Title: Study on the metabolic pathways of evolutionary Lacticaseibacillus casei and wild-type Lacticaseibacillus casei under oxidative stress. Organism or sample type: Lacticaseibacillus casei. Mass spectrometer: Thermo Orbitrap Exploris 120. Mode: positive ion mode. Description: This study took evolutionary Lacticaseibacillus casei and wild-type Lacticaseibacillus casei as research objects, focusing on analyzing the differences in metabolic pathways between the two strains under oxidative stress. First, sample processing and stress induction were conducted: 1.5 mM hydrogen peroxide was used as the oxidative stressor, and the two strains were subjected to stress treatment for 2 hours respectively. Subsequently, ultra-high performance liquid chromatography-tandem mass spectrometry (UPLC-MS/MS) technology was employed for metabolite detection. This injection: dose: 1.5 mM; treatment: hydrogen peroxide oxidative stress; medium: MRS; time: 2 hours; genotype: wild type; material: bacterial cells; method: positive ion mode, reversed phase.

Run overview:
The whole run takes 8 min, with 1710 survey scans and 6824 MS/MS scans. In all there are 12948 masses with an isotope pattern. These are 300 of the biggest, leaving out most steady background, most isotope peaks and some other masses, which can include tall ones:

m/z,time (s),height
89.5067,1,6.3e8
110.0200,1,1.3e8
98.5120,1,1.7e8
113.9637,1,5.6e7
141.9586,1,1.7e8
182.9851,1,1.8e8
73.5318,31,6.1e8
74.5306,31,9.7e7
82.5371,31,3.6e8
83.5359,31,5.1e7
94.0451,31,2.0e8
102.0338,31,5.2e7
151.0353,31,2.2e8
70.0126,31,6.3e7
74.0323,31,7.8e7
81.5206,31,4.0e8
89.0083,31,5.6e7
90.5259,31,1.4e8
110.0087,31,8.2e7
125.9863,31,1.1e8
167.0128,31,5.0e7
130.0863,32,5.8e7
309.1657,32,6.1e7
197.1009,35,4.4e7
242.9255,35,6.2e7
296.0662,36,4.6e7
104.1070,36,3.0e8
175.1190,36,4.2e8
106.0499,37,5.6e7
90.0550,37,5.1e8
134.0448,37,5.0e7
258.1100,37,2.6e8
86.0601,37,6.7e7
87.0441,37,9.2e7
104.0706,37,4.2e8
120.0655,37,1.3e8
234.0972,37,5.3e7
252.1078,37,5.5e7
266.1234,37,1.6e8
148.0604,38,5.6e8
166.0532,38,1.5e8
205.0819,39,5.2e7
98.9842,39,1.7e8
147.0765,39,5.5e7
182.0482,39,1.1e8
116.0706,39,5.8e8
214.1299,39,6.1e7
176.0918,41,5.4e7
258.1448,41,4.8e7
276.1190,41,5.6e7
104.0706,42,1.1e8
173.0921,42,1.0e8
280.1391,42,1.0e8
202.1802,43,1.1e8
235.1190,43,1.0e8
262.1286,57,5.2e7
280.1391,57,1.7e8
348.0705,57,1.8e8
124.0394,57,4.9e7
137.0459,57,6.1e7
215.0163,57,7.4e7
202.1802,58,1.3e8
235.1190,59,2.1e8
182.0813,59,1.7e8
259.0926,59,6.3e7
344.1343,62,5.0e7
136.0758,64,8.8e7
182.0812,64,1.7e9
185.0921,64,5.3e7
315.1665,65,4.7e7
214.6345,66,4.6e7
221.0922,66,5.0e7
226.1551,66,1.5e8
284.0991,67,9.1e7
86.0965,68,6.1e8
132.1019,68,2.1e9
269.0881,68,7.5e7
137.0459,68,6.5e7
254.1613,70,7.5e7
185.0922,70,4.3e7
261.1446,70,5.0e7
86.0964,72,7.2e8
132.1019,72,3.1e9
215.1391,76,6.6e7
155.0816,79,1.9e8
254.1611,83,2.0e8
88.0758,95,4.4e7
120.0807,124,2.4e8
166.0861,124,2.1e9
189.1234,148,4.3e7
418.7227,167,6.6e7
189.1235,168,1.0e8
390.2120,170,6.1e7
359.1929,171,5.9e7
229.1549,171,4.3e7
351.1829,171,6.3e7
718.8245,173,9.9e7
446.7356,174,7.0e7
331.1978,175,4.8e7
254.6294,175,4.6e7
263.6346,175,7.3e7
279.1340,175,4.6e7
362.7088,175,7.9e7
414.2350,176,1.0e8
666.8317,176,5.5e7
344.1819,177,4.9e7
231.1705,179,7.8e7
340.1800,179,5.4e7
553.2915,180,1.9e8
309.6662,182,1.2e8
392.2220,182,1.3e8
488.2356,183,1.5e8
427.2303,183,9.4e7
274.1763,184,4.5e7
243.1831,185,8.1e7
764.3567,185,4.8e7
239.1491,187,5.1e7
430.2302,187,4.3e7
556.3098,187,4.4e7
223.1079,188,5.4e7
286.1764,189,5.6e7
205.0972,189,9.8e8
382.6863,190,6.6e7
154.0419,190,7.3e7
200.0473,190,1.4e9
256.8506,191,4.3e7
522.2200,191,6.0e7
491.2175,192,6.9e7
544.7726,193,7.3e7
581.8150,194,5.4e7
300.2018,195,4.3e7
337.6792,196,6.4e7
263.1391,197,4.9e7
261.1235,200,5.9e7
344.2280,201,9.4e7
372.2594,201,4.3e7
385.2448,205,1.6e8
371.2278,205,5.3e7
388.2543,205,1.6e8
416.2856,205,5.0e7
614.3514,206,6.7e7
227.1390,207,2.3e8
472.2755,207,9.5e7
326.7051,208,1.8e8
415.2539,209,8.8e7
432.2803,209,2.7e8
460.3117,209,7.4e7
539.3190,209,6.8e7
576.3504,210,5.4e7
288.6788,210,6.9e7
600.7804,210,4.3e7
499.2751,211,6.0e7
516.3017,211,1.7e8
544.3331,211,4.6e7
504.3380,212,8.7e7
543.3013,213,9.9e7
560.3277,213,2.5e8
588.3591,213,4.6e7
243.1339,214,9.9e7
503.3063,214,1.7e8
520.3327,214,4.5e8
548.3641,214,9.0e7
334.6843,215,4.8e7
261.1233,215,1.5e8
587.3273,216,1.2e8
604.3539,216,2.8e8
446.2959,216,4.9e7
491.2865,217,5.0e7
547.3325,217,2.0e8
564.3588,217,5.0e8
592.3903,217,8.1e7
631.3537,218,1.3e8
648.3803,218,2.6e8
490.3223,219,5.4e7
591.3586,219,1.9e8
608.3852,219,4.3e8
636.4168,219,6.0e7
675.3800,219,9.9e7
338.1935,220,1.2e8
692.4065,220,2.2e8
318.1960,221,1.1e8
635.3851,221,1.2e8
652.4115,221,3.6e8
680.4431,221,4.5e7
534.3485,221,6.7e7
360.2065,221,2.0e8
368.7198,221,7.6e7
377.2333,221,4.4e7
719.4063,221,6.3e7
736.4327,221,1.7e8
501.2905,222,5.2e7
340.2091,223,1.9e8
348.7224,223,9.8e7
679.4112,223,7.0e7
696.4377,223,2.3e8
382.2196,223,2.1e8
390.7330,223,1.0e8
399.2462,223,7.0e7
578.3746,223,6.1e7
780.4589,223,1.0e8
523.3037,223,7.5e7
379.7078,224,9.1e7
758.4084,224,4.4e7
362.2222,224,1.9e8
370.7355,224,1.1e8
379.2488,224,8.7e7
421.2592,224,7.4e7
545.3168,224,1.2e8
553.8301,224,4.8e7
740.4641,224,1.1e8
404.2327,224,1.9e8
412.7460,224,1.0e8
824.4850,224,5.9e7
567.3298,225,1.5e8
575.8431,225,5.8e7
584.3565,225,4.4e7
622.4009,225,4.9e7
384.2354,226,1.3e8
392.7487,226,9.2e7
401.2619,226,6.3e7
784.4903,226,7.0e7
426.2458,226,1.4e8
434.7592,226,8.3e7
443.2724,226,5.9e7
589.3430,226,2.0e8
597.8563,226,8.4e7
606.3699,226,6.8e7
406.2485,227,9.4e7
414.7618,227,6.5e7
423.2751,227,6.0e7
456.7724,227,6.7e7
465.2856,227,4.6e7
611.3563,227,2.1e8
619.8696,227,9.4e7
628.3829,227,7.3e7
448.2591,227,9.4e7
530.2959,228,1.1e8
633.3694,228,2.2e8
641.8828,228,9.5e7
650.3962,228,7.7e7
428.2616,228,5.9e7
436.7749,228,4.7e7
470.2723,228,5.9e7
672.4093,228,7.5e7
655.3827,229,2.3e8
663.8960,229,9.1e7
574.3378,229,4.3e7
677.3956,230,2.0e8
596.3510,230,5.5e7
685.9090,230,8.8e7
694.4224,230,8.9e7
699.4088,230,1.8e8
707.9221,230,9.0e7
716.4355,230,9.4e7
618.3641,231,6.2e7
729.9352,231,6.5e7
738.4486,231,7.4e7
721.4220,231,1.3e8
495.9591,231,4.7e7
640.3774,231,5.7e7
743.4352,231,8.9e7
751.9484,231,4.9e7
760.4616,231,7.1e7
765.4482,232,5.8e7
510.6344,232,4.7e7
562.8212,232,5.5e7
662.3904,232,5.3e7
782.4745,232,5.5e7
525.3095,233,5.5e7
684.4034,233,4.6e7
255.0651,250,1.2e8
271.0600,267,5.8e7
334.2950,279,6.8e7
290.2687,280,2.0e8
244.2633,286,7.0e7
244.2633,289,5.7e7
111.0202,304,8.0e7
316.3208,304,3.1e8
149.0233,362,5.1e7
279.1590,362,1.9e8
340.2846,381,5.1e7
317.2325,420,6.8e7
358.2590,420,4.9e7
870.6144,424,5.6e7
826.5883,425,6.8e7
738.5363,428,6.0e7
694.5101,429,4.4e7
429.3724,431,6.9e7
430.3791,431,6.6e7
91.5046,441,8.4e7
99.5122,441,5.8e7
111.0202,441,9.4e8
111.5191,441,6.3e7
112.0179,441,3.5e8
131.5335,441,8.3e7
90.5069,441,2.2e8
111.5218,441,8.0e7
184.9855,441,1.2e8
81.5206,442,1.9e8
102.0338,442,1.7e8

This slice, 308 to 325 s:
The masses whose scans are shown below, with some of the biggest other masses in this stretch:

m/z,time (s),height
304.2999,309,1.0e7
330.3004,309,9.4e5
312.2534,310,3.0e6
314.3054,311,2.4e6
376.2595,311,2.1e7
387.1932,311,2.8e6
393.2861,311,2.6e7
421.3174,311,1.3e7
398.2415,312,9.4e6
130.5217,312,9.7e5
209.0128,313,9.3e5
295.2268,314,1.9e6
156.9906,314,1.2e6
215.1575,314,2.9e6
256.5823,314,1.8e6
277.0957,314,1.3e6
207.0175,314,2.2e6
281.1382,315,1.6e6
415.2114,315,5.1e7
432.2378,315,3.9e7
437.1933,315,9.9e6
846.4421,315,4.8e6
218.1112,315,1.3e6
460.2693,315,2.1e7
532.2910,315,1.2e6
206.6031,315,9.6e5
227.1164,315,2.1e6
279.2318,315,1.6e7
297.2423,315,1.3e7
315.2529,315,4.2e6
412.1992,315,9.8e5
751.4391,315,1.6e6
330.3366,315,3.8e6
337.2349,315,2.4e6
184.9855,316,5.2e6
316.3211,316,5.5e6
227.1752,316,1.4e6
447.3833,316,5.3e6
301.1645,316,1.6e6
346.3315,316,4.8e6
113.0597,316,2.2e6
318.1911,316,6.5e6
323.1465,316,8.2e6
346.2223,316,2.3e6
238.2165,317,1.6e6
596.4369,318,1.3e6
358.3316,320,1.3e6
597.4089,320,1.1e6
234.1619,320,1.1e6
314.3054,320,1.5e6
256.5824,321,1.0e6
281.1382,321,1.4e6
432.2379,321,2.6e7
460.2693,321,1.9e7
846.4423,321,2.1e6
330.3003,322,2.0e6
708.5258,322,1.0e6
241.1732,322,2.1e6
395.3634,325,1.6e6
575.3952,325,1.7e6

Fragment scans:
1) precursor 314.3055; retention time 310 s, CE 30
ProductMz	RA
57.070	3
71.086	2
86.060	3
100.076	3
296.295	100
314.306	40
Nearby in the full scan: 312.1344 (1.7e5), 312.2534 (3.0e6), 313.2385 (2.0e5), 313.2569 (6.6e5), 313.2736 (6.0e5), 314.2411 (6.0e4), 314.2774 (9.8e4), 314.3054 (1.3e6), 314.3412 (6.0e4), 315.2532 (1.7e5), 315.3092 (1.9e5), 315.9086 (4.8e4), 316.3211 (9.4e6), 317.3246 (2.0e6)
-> Likely formula C19H39NO2 ([M+H]+, ion C19H40NO2+). Estimated probability 0.90.
Assigned peaks: 296.295 = C19H38NO+ (loss of H2O); 314.306 = C19H40NO2+ precursor

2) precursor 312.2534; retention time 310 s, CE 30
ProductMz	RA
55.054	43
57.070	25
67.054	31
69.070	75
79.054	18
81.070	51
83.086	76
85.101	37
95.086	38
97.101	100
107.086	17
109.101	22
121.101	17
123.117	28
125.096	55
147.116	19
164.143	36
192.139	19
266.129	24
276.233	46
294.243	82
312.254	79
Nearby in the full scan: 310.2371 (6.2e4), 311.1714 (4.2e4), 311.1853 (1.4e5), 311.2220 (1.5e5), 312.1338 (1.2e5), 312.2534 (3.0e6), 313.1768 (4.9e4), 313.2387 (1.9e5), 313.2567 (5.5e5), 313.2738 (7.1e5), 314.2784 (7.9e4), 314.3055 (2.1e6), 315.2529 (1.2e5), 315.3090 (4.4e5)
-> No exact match. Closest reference: 12-Hydroxy lauric acid, O=C(O)CCCCCCCCCCCO ([M+H-H2O]+ 199.1693), shifted by +113.0841 (+C6H11NO). Ion formula C18H34NO3+. The scaffold is a hypothesis.
Assigned peaks: 55.054 = C4H7+; 57.070 = C4H9+; 67.054 = C5H7+; 69.070 = C5H9+; 79.054 = C6H7+; 81.070 = C6H9+; 83.086 = C6H11+; 85.101 = C6H13+; 95.086 = C7H11+; 97.101 = C7H13+; 107.086 = C8H11+; 109.101 = C8H13+; 121.101 = C9H13+; 123.117 = C9H15+; 125.096 = C8H13O+; 276.233 = C18H30NO+ (loss of 2 H2O); 294.243 = C18H32NO2+ (loss of H2O); 312.254 = C18H34NO3+ precursor

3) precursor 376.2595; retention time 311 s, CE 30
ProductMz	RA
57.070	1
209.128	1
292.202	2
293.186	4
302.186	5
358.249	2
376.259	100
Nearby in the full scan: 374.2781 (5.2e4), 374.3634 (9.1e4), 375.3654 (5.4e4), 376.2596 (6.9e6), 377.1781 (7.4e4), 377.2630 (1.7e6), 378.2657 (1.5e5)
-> The ion is C21H34N3O3+. Estimated probability 0.93.
Assigned peaks: 57.070 = C4H9+; 209.128 = C11H17N2O2+; 292.202 = C16H26N3O2+ (loss of C5H8O); 293.186 = C16H25N2O3+ (loss of C5H9N); 302.186 = C17H24N3O2+ (loss of C4H10O); 358.249 = C21H32N3O2+ (loss of H2O); 376.259 = C21H34N3O3+ precursor

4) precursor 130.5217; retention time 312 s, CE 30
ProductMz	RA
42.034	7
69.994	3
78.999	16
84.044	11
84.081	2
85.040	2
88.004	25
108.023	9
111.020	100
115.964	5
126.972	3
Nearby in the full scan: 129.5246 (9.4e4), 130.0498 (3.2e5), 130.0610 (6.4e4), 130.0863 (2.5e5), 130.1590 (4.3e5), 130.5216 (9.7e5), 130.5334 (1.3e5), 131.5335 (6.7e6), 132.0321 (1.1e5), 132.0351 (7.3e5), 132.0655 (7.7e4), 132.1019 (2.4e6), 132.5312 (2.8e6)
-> Formula: undetermined. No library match. The spectrum may be mixed.

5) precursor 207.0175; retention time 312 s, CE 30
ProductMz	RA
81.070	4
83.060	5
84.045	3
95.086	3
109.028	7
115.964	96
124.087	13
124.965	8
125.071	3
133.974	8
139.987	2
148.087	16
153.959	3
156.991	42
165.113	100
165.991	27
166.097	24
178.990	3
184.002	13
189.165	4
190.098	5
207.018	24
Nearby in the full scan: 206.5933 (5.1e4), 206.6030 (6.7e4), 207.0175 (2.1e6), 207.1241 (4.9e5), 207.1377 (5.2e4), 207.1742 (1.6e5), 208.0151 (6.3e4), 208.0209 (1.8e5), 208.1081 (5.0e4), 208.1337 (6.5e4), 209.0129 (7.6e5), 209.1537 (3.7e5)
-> Small ions: 83.060 C4H7N2+. Formula: undetermined. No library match.

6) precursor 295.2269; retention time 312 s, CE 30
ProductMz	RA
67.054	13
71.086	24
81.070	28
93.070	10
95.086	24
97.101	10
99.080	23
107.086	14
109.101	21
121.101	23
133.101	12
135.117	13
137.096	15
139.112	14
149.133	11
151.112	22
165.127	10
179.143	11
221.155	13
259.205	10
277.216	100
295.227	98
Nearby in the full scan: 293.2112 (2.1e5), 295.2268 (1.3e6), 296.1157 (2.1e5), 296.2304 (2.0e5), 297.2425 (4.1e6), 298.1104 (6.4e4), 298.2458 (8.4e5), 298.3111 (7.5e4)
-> The ion is C18H31O3+. Estimated probability 1.00.
Assigned peaks: 67.054 = C5H7+; 71.086 = C5H11+; 81.070 = C6H9+; 93.070 = C7H9+; 95.086 = C7H11+; 97.101 = C7H13+; 99.080 = C6H11O+; 107.086 = C8H11+; 109.101 = C8H13+; 121.101 = C9H13+; 133.101 = C10H13+; 135.117 = C10H15+; 137.096 = C9H13O+; 139.112 = C9H15O+; 149.133 = C11H17+; 151.112 = C10H15O+; 165.127 = C11H17O+; 179.143 = C12H19O+; 259.205 = C18H27O+ (loss of 2 H2O); 277.216 = C18H29O2+ (loss of H2O); 295.227 = C18H31O3+ precursor

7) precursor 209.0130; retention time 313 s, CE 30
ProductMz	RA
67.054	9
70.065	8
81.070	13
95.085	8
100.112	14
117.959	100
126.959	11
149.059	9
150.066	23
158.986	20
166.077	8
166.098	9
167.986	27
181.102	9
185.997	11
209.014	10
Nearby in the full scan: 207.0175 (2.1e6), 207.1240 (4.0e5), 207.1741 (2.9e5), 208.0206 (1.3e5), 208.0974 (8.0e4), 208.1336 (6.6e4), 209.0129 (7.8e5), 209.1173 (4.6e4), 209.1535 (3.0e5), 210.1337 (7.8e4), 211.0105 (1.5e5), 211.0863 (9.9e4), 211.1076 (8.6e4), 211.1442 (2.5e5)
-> Small ions: 67.054 C5H7+. Formula: undetermined. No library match.

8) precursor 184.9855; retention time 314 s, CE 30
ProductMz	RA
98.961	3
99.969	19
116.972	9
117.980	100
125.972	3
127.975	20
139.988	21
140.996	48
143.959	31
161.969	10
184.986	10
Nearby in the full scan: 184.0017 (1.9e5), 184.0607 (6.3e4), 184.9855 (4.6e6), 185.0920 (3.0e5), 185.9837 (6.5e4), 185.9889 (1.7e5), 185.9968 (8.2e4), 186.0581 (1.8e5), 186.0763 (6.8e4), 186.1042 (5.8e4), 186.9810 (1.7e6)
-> Likely inorganic or metal-containing ion. Estimated probability 0.80.

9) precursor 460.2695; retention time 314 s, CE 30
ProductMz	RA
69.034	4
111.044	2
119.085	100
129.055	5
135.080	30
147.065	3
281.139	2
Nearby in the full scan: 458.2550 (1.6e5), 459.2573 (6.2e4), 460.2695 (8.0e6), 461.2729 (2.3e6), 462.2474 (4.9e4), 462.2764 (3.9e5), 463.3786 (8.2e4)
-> The ion is best explained as C26H38NO6+.
Assigned peaks: 119.085 = C9H11+; 129.055 = C6H9O3+; 135.080 = C9H11O+

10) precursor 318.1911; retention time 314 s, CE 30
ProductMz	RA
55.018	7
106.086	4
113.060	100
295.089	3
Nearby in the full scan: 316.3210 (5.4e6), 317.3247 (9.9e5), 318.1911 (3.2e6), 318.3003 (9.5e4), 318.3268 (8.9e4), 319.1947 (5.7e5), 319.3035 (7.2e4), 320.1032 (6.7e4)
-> The ion is C15H28NO6+. Estimated probability 0.92.
Assigned peaks: 55.018 = C3H3O+; 113.060 = C6H9O2+

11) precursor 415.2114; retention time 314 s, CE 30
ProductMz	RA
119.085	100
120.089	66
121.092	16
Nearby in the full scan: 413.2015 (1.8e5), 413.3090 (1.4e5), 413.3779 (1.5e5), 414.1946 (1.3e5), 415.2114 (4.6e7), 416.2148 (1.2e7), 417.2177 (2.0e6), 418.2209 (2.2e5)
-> Ion formula probably C24H31O6+. Estimated probability 0.88.
Assigned peaks: 119.085 = C9H11+

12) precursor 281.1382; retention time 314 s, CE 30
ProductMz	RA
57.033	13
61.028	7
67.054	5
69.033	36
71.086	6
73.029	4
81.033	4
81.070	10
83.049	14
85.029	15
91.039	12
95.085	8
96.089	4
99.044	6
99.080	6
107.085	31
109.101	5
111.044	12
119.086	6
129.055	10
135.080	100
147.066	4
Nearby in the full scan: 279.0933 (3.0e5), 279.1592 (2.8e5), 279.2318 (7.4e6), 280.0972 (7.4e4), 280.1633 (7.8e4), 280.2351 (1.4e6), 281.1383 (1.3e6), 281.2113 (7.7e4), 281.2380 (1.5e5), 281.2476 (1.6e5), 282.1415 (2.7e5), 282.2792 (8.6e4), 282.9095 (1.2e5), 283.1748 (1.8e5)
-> The ion is C15H21O5+. Estimated probability 1.00.
Possible structures for C15H22O6 [M+H-H2O]+ (probability): Cc1ccc(C2OC(CO)C(O)C(C(O)CO)O2)cc1C, p=0.27; Cc1ccc(C2OCC(O)C(C(O)C(O)CO)O2)cc1C, p=0.09; Cc1ccc(C2OCC(O)C(C(O)C(O)CO)O2)c(C)c1, p=0.07; other, p=0.57
Assigned peaks: 57.033 = C3H5O+; 61.028 = C2H5O2+; 67.054 = C5H7+; 69.033 = C4H5O+; 71.086 = C5H11+; 81.070 = C6H9+; 83.049 = C5H7O+; 85.029 = C4H5O2+; 91.039 = C3H7O3+; 95.085 = C7H11+; 99.044 = C5H7O2+; 99.080 = C6H11O+; 107.085 = C8H11+; 109.101 = C8H13+; 111.044 = C6H7O2+; 119.086 = C9H11+; 129.055 = C6H9O3+; 135.080 = C9H11O+

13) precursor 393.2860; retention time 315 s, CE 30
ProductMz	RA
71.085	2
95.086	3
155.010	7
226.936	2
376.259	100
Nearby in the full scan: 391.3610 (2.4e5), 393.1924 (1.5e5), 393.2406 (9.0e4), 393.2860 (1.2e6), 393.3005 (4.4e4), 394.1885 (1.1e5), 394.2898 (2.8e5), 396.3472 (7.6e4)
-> Appears at about the same time as scan 3, and the two masses fit one molecule, C21H33N3O3, as [M+H]+ there and [M+NH4]+ here. Tentatively CC(C)(C)C(=O)Nc1cc(NC(=O)C(C)(C)C)cc(NC(=O)C(C)(C)C)c1 (C21H33N3O3, [M+NH4]+). This ion alone may not settle the call. Estimated probability 0.65.
Assigned peaks: 376.259 = C21H34N3O3+ (loss of NH3)

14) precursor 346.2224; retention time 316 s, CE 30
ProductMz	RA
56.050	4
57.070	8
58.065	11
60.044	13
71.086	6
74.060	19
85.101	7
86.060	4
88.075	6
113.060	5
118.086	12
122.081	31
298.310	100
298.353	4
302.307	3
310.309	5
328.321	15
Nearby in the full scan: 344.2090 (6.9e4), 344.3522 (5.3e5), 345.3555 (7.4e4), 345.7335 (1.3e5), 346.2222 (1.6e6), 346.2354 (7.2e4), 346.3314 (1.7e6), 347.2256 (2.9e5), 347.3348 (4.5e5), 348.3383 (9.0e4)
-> Ion formula probably C17H32NO6+. The spectrum may be mixed.

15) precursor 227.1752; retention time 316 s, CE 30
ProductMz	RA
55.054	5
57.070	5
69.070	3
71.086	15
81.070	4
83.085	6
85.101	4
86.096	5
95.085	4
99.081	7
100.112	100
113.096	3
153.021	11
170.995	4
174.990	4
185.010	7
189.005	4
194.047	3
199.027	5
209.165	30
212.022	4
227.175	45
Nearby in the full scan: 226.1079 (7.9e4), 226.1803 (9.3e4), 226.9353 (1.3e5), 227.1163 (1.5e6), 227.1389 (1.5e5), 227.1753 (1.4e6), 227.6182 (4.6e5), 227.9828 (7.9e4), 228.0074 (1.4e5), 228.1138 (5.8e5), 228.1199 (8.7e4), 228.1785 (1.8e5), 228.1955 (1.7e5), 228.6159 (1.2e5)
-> Ion formula probably C12H23N2O2+. Estimated probability 0.88. The spectrum may be mixed.
Assigned peaks: 55.054 = C4H7+; 57.070 = C4H9+; 71.086 = C5H11+; 83.085 = C6H11+; 85.101 = C6H13+; 86.096 = C5H12N+; 99.081 = C6H11O+; 100.112 = C6H14N+; 209.165 = C12H21N2O+ (loss of H2O); 227.175 = C12H23N2O2+ precursor

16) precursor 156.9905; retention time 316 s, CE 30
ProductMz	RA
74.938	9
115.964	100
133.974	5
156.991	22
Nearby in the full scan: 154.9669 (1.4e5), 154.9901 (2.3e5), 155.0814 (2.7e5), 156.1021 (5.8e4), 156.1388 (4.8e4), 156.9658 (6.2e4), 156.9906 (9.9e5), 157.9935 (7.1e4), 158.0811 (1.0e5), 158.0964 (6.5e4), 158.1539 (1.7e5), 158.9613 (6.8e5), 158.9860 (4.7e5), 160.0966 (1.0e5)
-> Likely inorganic or metal-containing ion. Estimated probability 0.80.

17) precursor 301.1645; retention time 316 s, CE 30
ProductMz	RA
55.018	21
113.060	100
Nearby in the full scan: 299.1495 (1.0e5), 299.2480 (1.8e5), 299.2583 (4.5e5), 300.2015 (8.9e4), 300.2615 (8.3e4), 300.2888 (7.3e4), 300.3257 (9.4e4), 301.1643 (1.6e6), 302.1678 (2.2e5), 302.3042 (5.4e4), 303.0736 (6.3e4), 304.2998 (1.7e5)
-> Comes out with scan 10, and together they fit one molecule, C15H24O6, as [M+NH4]+ there and [M+H]+ here. So this ion is probably C15H25O6+.
Possible structures for C15H24O6 [M+H]+ (probability): 2-[2-(2-prop-2-enoyloxypropoxy)propoxy]propyl prop-2-enoate, C=CC(=O)OCC(C)OCC(C)OCC(C)OC(=O)C=C, p=0.33; C=CC(=O)OCC(C)OCC(C)OC(C)COC(=O)C=C, p=0.12; C=CC(=O)OC(C)COCC(C)OCC(C)OC(=O)C=C, p=0.10; 3-[3-(3-prop-2-enoyloxypropoxy)propoxy]propyl prop-2-enoate, C=CC(=O)OCCCOCCCOCCCOC(=O)C=C, p=0.03; other, p=0.42
Assigned peaks: 55.018 = C3H3O+; 113.060 = C6H9O2+

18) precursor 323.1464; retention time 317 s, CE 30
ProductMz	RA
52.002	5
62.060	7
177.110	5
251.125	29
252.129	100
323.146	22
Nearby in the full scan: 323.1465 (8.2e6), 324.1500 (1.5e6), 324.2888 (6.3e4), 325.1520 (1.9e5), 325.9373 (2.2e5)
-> Appears at about the same time as scan 17, and together they fit one molecule, C15H24O6, as [M+H]+ there and [M+Na]+ here. So this ion is probably C15H24NaO6+.

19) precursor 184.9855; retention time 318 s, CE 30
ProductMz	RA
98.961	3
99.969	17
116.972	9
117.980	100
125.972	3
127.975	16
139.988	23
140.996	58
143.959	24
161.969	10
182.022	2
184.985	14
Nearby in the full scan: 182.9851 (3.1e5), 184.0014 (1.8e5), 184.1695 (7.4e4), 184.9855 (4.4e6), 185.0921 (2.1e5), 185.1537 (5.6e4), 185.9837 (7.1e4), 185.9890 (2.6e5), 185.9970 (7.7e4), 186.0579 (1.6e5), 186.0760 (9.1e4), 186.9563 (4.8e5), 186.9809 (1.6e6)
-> Likely inorganic or metal-containing ion. Estimated probability 0.80.

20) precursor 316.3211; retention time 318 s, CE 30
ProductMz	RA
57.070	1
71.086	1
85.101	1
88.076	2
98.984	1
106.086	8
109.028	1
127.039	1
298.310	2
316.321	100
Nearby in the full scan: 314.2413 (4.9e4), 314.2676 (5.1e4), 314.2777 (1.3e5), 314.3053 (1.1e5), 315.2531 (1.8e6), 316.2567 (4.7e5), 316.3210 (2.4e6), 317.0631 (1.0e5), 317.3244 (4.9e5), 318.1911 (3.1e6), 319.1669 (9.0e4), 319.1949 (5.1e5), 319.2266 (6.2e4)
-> Tentatively 2-[2-hydroxyethyl(pentadecyl)amino]ethanol, CCCCCCCCCCCCCCCN(CCO)CCO or a related isomer (C19H41NO2, [M+H]+). Estimated probability 0.52.
Assigned peaks: 57.070 = C4H9+; 71.086 = C5H11+; 85.101 = C6H13+; 88.076 = C4H10NO+; 106.086 = C4H12NO2+; 298.310 = C19H40NO+ (loss of H2O); 316.321 = C19H42NO2+ precursor

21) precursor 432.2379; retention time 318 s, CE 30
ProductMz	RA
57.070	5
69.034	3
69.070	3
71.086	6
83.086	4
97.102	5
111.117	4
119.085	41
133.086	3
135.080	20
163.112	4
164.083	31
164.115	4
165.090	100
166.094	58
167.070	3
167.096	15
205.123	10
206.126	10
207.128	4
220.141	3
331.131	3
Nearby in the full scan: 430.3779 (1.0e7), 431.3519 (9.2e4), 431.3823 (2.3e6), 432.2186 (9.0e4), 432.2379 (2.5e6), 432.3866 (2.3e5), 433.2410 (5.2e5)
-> Likely formula C24H30O6 ([M+NH4]+, ion C24H34NO6+). Estimated probability 0.72.
Assigned peaks: 57.070 = C4H9+; 71.086 = C5H11+; 97.102 = C7H13+; 111.117 = C8H15+; 119.085 = C9H11+; 135.080 = C9H11O+; 164.083 = C10H12O2+•; 165.090 = C10H13O2+; 205.123 = C13H17O2+

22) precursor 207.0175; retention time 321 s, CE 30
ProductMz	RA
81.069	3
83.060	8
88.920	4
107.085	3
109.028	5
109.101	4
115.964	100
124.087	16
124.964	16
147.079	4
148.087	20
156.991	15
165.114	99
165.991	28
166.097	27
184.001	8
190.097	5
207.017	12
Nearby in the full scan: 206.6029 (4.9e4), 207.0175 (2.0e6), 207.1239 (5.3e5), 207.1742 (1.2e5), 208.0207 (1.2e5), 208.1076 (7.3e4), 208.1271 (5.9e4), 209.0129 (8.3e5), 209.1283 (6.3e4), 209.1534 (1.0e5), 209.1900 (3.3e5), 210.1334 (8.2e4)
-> Small ions: 83.060 C4H7N2+. Formula: undetermined. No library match.

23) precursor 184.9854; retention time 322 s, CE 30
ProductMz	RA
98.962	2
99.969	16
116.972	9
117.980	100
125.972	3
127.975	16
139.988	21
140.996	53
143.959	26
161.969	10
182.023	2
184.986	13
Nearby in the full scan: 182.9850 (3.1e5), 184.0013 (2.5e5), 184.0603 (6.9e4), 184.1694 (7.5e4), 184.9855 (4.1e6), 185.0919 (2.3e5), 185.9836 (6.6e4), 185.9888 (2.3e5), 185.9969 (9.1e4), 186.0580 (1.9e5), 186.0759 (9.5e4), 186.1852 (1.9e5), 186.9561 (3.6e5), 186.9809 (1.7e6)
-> Likely inorganic or metal-containing ion. Estimated probability 0.80.

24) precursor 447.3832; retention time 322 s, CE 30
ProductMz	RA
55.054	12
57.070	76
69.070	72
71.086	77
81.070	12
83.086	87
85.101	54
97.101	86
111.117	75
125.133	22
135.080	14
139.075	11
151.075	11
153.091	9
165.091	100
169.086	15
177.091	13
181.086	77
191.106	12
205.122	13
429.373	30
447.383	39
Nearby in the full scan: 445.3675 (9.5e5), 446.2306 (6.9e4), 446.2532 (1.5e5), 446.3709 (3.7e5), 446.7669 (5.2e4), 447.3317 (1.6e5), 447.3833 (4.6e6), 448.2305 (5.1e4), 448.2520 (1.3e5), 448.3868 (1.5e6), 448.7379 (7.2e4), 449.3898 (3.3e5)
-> The ion is C29H51O3+. This scan alone may not settle the call. Estimated probability 0.96.
Assigned peaks: 55.054 = C4H7+; 57.070 = C4H9+; 69.070 = C5H9+; 71.086 = C5H11+; 81.070 = C6H9+; 83.086 = C6H11+; 85.101 = C6H13+; 97.101 = C7H13+; 111.117 = C8H15+; 125.133 = C9H17+; 135.080 = C9H11O+; 139.075 = C8H11O2+; 151.075 = C9H11O2+; 153.091 = C9H13O2+; 165.091 = C10H13O2+; 169.086 = C9H13O3+; 177.091 = C11H13O2+; 181.086 = C10H13O3+; 191.106 = C12H15O2+; 205.122 = C13H17O2+; 429.373 = C29H49O2+ (loss of H2O); 447.383 = C29H51O3+ precursor

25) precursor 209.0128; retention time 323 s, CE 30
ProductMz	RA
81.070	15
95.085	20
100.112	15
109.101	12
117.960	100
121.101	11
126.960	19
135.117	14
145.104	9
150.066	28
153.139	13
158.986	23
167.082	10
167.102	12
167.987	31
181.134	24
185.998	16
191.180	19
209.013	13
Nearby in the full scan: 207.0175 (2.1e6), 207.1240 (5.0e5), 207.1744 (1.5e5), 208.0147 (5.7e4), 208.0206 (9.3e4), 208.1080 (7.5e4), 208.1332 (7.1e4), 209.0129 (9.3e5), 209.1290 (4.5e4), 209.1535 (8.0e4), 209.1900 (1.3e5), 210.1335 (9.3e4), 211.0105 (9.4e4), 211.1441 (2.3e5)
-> Formula: undetermined. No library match.

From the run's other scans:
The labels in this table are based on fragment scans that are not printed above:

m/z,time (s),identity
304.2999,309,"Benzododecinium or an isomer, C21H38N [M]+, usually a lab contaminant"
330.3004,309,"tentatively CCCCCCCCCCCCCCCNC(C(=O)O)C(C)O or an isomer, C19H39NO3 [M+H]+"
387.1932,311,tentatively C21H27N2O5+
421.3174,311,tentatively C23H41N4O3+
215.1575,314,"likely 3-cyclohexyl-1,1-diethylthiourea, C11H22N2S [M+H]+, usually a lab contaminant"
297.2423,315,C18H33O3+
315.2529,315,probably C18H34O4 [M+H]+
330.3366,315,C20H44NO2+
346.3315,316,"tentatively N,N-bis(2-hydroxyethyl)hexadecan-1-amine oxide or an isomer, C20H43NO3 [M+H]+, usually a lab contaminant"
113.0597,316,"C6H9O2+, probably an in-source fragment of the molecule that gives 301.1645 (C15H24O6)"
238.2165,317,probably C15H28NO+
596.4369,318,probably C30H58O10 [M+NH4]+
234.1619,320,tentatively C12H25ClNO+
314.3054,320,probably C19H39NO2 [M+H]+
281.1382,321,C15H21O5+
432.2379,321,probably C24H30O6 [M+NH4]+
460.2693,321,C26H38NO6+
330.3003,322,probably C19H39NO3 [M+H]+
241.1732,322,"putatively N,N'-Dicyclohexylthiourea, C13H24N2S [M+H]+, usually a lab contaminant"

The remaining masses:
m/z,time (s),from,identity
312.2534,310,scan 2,C18H34NO3+
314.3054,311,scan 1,probably C19H39NO2 [M+H]+
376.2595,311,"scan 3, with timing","probably [M+H]+ of the molecule that gives 393.2861 (C21H33N3O3), usually a lab contaminant"
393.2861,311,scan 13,"tentatively CC(C)(C)C(=O)Nc1cc(NC(=O)C(C)(C)C)cc(NC(=O)C(C)(C)C)c1, C21H33N3O3 [M+NH4]+, usually a lab contaminant"
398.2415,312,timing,"probably [M+Na]+ of the molecule that gives 393.2861 (C21H33N3O3), usually a lab contaminant"
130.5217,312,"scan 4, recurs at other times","not assigned (perhaps background, or a peak's tail)"
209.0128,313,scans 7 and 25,not assigned
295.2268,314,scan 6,C18H31O3+
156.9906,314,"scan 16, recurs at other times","probably an inorganic or metal-containing ion (perhaps background, or a peak's tail)"
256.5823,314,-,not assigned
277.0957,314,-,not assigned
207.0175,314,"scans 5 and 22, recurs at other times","not assigned (perhaps background, or a peak's tail)"
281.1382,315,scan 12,C15H21O5+
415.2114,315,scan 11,"tentatively C24H31O6+, which with 846.4421 fits [M+H]+ of C24H30O6"
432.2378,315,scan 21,probably C24H30O6 [M+NH4]+
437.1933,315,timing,probably [M+Na]+ of the molecule that gives 432.2378 (C24H30O6)
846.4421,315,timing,probably [2M+NH4]+ of the molecule that gives 415.2114 (tentatively C24H30O6)
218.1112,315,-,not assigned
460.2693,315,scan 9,C26H38NO6+
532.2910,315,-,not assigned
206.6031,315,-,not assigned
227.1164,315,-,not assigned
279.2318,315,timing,probably [M+H-2H2O]+ of the molecule that gives 315.2529 (C18H34O4)
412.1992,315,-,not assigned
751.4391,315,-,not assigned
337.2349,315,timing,probably [M+Na]+ of the molecule that gives 315.2529 (C18H34O4)
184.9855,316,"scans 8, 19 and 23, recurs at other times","probably an inorganic or metal-containing ion (perhaps background, or a peak's tail)"
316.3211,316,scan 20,"tentatively 2-[2-hydroxyethyl(pentadecyl)amino]ethanol or an isomer, C19H41NO2 [M+H]+, usually a lab contaminant"
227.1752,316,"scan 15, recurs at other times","tentatively C12H23N2O2+ (the spectrum may be mixed) (perhaps background, or a peak's tail)"
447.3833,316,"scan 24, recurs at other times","probably C29H51O3+ (perhaps background, or a peak's tail)"
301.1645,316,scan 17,probably C15H24O6 [M+H]+
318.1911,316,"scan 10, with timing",probably [M+NH4]+ of the molecule that gives 301.1645 (C15H24O6)
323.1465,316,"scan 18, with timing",probably [M+Na]+ of the molecule that gives 301.1645 (C15H24O6)
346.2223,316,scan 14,tentatively C17H32NO6+ (the spectrum may be mixed)
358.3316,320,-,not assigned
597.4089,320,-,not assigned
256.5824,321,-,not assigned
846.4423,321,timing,probably [2M+NH4]+ of the molecule that gives 432.2379 (C24H30O6)
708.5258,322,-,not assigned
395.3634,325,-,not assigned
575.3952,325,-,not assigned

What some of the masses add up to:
- At 311 s, 3 masses probably come from one molecule, tentatively CC(C)(C)C(=O)Nc1cc(NC(=O)C(C)(C)C)cc(NC(=O)C(C)(C)C)c1 (C21H33N3O3), usually a lab contaminant: 393.2861 [M+NH4]+, 376.2595 [M+H]+ and 398.2415 [M+Na]+.
- At 315 s, 2 masses probably come from one molecule, C24H30O6: 432.2378 [M+NH4]+ and 437.1933 [M+Na]+.
- At 315 s, 2 masses probably come from one molecule, C24H30O6: 415.2114 [M+H]+ and 846.4421 [2M+NH4]+.
- At 315 s, 3 masses probably come from one molecule, C18H34O4: 315.2529 [M+H]+, 337.2349 [M+Na]+ and 279.2318 [M+H-2H2O]+.
- At 316 s, 4 masses probably come from one molecule, C15H24O6: 301.1645 [M+H]+, 323.1465 [M+Na]+, 318.1911 [M+NH4]+ and 113.0597 fragment.
- At 321 s, 2 masses probably come from one molecule, C24H30O6: 432.2379 [M+NH4]+ and 846.4423 [2M+NH4]+.